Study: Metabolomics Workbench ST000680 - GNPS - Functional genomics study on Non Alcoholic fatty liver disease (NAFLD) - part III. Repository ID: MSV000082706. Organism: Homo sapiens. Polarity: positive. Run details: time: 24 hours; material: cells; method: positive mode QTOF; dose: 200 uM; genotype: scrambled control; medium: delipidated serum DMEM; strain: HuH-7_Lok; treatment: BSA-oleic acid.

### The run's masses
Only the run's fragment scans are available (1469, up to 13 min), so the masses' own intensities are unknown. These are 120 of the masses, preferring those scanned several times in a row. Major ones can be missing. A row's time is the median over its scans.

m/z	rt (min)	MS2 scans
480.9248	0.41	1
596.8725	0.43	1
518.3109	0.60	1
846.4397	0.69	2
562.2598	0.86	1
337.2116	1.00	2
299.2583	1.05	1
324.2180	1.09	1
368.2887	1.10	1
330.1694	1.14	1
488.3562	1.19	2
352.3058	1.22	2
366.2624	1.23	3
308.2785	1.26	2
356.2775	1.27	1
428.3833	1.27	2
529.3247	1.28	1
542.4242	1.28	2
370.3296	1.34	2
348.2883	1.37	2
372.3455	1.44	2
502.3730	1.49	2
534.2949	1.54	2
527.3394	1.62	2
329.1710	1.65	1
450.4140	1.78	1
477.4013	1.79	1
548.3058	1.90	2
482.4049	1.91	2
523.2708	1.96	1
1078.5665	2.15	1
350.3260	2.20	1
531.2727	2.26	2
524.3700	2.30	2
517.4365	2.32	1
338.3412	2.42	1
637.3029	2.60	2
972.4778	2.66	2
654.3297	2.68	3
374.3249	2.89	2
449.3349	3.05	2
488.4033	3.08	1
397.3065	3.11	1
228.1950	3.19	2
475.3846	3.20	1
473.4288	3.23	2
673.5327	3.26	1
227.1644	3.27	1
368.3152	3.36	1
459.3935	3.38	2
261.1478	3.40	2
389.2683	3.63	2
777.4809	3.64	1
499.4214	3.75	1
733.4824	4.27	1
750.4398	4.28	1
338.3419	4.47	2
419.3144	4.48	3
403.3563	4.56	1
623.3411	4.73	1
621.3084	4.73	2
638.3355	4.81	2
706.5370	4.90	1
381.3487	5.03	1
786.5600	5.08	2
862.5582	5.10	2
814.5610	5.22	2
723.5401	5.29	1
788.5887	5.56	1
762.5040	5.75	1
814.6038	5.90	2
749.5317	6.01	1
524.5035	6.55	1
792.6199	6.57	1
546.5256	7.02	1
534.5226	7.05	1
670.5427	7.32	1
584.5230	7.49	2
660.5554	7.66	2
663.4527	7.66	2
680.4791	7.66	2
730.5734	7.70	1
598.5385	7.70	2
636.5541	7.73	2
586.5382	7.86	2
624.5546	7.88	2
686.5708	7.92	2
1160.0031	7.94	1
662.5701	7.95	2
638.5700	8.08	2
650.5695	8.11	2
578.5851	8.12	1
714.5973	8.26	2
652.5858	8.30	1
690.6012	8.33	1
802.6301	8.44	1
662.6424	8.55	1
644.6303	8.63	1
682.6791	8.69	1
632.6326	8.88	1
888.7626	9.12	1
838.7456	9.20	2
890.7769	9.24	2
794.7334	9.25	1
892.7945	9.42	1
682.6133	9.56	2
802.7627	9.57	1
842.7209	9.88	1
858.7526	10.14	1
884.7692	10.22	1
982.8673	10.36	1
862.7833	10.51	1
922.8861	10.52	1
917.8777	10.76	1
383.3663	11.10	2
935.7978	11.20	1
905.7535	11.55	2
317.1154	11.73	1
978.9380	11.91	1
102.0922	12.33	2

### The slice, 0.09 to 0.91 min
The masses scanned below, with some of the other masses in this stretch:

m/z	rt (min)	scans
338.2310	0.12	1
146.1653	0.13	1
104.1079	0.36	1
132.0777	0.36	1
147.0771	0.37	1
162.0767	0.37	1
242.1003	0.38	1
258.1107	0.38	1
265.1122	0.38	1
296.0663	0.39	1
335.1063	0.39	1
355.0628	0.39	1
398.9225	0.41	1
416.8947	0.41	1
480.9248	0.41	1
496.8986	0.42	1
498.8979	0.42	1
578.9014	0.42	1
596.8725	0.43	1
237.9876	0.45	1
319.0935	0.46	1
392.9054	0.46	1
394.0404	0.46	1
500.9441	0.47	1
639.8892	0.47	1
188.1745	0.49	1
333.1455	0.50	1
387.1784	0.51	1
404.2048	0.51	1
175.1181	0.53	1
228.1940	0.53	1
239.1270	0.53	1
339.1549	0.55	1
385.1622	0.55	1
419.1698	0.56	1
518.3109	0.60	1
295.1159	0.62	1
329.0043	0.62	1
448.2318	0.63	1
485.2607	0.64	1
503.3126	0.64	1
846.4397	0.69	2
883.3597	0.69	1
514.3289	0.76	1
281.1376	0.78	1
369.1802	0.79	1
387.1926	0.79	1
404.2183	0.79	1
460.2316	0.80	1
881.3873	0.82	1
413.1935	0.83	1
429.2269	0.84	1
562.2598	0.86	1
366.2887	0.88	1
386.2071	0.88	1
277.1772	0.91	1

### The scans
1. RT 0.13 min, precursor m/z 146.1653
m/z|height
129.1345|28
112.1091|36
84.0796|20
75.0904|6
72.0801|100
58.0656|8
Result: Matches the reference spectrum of spermidine. Formula C7H19N3, ion [M+H]+, structure NCCCCNCCCN. Class: Organic nitrogen compounds / Organonitrogen compounds.
Fragment ions: 72.0801 C4H10N+ (piece *CCCCN) | 58.0656 C3H8N+ (C4H12N2 lost)

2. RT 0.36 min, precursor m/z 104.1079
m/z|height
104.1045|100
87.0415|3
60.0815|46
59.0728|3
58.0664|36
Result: Neutral losses: C2H6O to 58.0664. Small ions: 60.0815 C3H10N+.

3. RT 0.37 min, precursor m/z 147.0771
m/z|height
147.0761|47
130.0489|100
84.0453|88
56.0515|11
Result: C5H10N2O3, seen as [M+H]+; assigned to Glutamine, NC(=O)CCC(N)C(=O)O. Likely class: Carboxylic acids and derivatives.
Ranked candidates for C5H10N2O3 [M+H]+: Glutamine, NC(=O)CCC(N)C(=O)O: 0.91 | other: 0.09
Fragment ions: 147.0761 C5H11N2O3+ precursor | 130.0489 C5H8NO3+ (NH3 lost) | 84.0453 C4H6NO+ (CH5NO2 lost)

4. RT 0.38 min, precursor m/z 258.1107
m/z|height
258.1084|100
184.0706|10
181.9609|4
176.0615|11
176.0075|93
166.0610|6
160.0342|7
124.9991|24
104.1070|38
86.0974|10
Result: The ion is C8H21NO6P+.

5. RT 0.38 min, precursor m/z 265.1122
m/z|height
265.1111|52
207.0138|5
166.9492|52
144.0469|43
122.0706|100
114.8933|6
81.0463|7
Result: The ion is C12H17N4OS+. Likely class: Diazines.
Fragment ions: 265.1111 C12H17N4OS+ precursor | 144.0469 C6H10NOS+ | 122.0706 C6H8N3+

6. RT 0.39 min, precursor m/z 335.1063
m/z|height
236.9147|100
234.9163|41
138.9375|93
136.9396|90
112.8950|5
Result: Best ion formula, uncertain: C16H19N2O4S+. Much of the strong signal is not assigned to this ion.

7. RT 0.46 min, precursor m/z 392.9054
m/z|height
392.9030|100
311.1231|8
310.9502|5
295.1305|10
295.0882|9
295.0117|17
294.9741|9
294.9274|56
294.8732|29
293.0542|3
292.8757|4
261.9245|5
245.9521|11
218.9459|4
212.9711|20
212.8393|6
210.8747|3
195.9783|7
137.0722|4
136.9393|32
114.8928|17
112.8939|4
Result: Reads as inorganic or metal-containing ion. This scan alone may not settle the call.

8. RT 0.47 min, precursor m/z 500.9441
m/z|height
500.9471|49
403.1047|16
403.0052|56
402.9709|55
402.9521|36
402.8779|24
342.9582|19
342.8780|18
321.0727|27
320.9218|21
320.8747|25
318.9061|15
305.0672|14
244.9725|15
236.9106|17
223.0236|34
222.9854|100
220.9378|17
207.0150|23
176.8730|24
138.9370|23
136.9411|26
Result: Reads as inorganic or metal-containing ion.

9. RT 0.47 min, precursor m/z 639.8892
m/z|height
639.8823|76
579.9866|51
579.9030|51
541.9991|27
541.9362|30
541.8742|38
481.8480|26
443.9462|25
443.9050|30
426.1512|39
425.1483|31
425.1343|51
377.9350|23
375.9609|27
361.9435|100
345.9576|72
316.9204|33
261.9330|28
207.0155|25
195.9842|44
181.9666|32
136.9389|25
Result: Reads as inorganic or metal-containing ion.

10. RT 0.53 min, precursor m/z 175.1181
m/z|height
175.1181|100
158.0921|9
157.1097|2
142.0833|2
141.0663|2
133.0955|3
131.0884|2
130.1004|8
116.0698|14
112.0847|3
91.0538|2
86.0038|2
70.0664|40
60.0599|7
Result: The ion is C6H15N4O2+. Possibly formed in the source.

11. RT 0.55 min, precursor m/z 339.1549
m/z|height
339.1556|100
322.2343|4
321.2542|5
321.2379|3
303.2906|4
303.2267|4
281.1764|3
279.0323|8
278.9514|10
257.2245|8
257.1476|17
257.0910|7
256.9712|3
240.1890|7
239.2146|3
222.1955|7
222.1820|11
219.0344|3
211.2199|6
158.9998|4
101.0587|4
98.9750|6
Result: Not annotated.

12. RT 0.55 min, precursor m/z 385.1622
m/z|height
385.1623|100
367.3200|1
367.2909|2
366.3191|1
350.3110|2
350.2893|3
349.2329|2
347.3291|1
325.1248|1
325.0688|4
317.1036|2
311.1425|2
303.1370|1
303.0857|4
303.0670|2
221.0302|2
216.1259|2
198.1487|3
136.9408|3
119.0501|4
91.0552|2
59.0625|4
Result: Unknown.

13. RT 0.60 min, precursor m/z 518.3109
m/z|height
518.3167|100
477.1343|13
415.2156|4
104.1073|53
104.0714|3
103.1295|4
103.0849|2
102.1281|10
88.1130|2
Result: Small ions: 104.1073 C5H14NO+, 104.0714 C4H10NO2+, 102.1281 C6H16N+. Possible markers: 104.1073 (choline). Tentative formulas, best first: C29H44NO7+, score 0.33.

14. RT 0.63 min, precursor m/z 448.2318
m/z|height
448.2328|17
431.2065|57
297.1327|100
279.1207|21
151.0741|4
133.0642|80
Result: C24H34NO7+; most likely C24H30O7 as [M+NH4]+. No structure assigned.
Fragment ions: 448.2328 C24H34NO7+ precursor | 431.2065 C24H31O7+ (NH3 lost) | 297.1327 C15H21O6+ | 133.0642 C9H9O+

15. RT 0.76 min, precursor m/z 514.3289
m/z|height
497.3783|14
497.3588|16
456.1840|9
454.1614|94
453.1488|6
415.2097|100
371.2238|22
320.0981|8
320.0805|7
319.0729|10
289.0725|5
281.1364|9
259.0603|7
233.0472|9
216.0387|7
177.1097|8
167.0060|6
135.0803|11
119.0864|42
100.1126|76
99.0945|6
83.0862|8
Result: Small ions: 100.1126 C6H14N+, 83.0862 C6H11+.

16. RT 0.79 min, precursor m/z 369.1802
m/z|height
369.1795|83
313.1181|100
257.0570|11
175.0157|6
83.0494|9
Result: Best ion formula, uncertain: C21H25N2O4+.
Fragment ions: 369.1795 C21H25N2O4+ precursor | 313.1181 C17H17N2O4+ (C4H8 lost) | 257.0570 C13H9N2O4+ | 83.0494 C5H7O+

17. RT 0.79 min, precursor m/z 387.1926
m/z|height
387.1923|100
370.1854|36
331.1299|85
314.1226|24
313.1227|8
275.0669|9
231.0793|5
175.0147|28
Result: Best ion formula, uncertain: C21H27N2O5+. This scan alone may not settle the call.
Fragment ions: 387.1923 C21H27N2O5+ precursor | 331.1299 C17H19N2O5+ (C4H8 lost) | 275.0669 C13H11N2O5+

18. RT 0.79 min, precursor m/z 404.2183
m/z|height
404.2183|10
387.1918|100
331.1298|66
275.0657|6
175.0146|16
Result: Reads as metal adduct ion.

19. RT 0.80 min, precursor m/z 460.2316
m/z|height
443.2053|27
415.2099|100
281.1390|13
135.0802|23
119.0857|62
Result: C25H34NO7+; most likely C25H30O7 as [M+NH4]+. No structure assigned.
Fragment ions: 443.2053 C25H31O7+ (NH3 lost) | 415.2099 C24H31O6+ (CH3NO lost) | 281.1390 C15H21O5+ | 135.0802 C9H11O+ | 119.0857 C9H11+

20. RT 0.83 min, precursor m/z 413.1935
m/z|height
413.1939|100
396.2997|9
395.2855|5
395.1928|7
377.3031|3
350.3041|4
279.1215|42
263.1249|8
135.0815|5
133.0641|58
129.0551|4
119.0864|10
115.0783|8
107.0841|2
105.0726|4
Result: C24H29O6+; most likely C24H28O6 as [M+H]+. No structure assigned. This scan alone may not settle the call.
Fragment ions: 413.1939 C24H29O6+ precursor | 279.1215 C15H19O5+ | 133.0641 C9H9O+ | 129.0551 C6H9O3+ | 119.0864 C9H11+

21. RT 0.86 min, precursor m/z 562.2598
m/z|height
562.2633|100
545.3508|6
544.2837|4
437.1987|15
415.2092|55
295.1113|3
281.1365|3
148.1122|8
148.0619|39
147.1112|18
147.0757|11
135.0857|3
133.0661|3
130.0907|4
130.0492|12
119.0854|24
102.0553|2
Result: Small ions: 147.0757 C5H11N2O3+, 130.0492 C5H8NO3+, 119.0854 C9H11+.

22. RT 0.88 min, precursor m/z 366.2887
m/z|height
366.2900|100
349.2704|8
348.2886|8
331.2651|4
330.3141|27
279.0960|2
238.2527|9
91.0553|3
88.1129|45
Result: Neutral losses: HCl to 330.3141. Small ions: 88.1129 C5H14N+.

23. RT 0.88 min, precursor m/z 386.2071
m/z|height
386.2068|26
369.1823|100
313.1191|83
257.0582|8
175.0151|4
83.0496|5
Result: Best ion formula, uncertain: C19H33NO5P+.
Fragment ions: 386.2068 C19H33NO5P+ precursor | 369.1823 C19H30O5P+ (NH3 lost) | 313.1191 C15H22O5P+ (C4H11N lost) | 257.0582 C11H14O5P+ | 175.0151 C6H8O4P+ | 83.0496 C5H7O+

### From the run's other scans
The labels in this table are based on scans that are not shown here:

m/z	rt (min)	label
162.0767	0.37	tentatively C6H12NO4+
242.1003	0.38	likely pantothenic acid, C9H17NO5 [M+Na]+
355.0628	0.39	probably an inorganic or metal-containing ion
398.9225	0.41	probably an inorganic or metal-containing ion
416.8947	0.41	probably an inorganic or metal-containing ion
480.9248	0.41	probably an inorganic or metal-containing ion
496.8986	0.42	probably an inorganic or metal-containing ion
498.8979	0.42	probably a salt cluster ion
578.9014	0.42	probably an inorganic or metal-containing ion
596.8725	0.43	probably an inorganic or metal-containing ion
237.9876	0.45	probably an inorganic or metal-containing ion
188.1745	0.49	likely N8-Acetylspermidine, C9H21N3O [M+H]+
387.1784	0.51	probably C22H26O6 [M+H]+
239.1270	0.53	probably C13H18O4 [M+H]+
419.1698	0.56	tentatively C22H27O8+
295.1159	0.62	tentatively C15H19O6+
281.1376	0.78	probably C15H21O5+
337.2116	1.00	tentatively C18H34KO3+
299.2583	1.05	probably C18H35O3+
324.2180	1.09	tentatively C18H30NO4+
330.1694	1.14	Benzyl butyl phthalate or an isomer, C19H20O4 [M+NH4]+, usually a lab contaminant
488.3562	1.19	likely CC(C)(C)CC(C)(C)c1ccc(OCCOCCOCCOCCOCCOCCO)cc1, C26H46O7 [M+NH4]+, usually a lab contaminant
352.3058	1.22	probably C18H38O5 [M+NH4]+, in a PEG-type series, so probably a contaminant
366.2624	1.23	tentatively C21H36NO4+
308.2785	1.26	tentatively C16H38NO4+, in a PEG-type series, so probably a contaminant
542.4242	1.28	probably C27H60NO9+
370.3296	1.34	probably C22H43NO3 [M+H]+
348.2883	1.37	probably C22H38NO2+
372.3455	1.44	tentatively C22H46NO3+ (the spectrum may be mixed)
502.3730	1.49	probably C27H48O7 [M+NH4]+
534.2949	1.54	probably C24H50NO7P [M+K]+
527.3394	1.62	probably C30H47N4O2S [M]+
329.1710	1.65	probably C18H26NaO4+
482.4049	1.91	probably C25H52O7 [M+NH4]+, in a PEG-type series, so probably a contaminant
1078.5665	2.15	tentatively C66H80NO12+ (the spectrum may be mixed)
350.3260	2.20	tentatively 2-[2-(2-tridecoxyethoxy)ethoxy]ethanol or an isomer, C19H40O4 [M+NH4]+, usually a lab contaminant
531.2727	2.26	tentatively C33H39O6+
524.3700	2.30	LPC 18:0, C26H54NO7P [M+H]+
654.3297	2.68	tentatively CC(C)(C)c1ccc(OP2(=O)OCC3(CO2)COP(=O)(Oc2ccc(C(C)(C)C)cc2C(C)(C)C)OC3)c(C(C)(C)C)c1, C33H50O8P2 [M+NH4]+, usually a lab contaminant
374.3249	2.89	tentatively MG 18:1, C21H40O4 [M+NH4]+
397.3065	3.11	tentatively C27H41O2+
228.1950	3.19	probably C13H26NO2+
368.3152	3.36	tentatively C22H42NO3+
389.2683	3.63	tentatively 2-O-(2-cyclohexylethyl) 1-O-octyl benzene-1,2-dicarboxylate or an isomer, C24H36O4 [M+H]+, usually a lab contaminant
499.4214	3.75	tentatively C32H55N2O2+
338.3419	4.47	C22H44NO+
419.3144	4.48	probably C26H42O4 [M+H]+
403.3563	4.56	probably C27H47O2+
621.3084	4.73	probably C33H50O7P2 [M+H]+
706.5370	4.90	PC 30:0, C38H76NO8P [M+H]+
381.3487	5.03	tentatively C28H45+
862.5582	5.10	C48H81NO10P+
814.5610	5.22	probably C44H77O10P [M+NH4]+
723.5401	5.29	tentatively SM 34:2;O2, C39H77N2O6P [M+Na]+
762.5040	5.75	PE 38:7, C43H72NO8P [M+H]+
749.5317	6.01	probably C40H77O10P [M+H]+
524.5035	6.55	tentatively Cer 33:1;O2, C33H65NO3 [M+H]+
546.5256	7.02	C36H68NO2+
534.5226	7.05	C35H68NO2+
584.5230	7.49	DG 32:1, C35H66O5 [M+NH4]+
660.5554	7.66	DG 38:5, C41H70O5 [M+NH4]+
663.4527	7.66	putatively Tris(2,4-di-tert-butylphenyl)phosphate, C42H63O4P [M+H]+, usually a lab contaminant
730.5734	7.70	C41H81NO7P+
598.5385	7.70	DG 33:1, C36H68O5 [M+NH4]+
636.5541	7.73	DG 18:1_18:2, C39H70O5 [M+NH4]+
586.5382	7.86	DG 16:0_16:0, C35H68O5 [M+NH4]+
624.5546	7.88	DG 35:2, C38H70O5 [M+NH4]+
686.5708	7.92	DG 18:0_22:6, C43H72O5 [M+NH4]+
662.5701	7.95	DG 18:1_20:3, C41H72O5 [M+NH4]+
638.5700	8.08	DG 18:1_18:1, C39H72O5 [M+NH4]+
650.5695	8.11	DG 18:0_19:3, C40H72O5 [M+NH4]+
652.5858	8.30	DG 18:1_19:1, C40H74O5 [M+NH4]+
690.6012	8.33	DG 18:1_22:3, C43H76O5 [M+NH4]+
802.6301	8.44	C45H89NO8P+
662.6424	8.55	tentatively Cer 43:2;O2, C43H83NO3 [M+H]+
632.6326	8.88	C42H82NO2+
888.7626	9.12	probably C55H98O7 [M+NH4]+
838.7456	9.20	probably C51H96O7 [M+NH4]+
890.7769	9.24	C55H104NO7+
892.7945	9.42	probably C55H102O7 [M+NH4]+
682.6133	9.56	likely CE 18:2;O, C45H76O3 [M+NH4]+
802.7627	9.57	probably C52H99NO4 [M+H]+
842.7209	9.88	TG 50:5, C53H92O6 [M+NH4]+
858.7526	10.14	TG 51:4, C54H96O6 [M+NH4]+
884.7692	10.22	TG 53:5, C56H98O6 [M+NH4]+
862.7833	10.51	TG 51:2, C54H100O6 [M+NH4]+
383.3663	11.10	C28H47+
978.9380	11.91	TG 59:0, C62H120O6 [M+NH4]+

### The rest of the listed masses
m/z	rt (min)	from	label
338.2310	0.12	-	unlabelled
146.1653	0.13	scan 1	putatively spermidine, C7H19N3 [M+H]+
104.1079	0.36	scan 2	unlabelled
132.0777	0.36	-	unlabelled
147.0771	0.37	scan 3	Glutamine, C5H10N2O3 [M+H]+
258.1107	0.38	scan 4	probably C8H21NO6P+
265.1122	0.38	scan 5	C12H17N4OS+
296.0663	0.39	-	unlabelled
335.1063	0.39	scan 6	tentatively C16H19N2O4S+ (the spectrum may be mixed)
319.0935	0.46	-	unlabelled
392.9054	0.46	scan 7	probably an inorganic or metal-containing ion
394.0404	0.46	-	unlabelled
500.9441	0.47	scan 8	probably an inorganic or metal-containing ion
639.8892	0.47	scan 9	probably an inorganic or metal-containing ion
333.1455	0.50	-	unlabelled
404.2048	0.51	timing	probably [M+NH4]+ of the molecule that gives 387.1784 (C22H26O6)
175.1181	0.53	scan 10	probably C6H15N4O2+
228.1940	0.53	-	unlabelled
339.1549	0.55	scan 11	unlabelled
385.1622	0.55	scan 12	unlabelled
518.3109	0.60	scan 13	unlabelled
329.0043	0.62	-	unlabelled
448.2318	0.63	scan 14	probably C24H30O7 [M+NH4]+
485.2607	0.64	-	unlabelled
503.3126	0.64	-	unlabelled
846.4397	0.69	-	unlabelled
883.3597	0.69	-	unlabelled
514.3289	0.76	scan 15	unlabelled
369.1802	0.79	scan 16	tentatively C21H25N2O4+
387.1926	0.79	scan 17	tentatively C21H27N2O5+
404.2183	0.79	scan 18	probably a metal adduct ion
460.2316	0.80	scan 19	probably C25H30O7 [M+NH4]+
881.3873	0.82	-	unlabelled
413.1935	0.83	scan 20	probably C24H28O6 [M+H]+
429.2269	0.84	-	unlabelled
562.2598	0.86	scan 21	unlabelled
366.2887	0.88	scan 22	unlabelled
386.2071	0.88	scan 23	tentatively C19H33NO5P+
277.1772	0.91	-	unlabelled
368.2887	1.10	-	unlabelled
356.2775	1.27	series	likely a PEG-type polymer or detergent, one of a series 44.026 Da apart in neutral mass
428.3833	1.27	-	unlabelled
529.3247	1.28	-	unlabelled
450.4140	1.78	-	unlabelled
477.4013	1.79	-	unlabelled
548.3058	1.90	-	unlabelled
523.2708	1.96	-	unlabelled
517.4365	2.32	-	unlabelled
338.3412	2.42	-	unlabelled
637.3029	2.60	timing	probably [M+H]+ of the molecule that gives 654.3297 (C33H50O8P2), usually a lab contaminant
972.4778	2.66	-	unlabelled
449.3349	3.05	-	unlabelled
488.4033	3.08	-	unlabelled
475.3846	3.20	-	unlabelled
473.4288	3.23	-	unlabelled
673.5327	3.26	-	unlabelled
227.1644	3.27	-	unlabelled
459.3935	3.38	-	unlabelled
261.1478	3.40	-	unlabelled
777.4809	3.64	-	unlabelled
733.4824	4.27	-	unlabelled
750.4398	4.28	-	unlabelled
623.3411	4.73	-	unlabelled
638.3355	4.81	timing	probably [M+NH4]+ of the molecule that gives 621.3084 (C33H50O7P2)
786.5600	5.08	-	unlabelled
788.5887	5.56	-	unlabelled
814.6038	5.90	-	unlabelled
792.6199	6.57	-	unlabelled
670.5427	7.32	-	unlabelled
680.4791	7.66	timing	probably [M+NH4]+ of the molecule that gives 663.4527 (putatively Tris(2,4-di-tert-butylphenyl)phosphate), usually a lab contaminant
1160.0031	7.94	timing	probably [2M+Na]+ of the molecule that gives 586.5382 (DG 16:0_16:0)
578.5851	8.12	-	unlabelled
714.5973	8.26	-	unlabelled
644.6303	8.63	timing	probably [M+H-H2O]+ of the molecule that gives 662.6424 (tentatively Cer 43:2;O2)
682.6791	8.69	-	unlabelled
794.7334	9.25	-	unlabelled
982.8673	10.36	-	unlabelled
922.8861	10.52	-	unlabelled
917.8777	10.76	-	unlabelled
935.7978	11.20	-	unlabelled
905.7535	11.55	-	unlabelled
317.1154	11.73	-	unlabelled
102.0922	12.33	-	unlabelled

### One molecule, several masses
- At 0.51 min, 2 masses probably come from one molecule, C22H26O6: 387.1784 [M+H]+ and 404.2048 [M+NH4]+.
- At 2.68 min, 2 masses probably come from one molecule, tentatively CC(C)(C)c1ccc(OP2(=O)OCC3(CO2)COP(=O)(Oc2ccc(C(C)(C)C)cc2C(C)(C)C)OC3)c(C(C)(C)C)c1 (C33H50O8P2), usually a lab contaminant: 654.3297 [M+NH4]+ and 637.3029 [M+H]+.
- At 4.73 min, 2 masses probably come from one molecule, C33H50O7P2: 621.3084 [M+H]+ and 638.3355 [M+NH4]+.
- At 7.66 min, 2 masses probably come from one molecule, putatively Tris(2,4-di-tert-butylphenyl)phosphate (C42H63O4P), usually a lab contaminant: 663.4527 [M+H]+ and 680.4791 [M+NH4]+.
- At 7.86 min, 2 masses probably come from one molecule, DG 16:0_16:0 (C35H68O5): 586.5382 [M+NH4]+ and 1160.0031 [2M+Na]+.
- At 8.55 min, 2 masses probably come from one molecule, tentatively Cer 43:2;O2 (C43H83NO3): 662.6424 [M+H]+ and 644.6303 [M+H-H2O]+.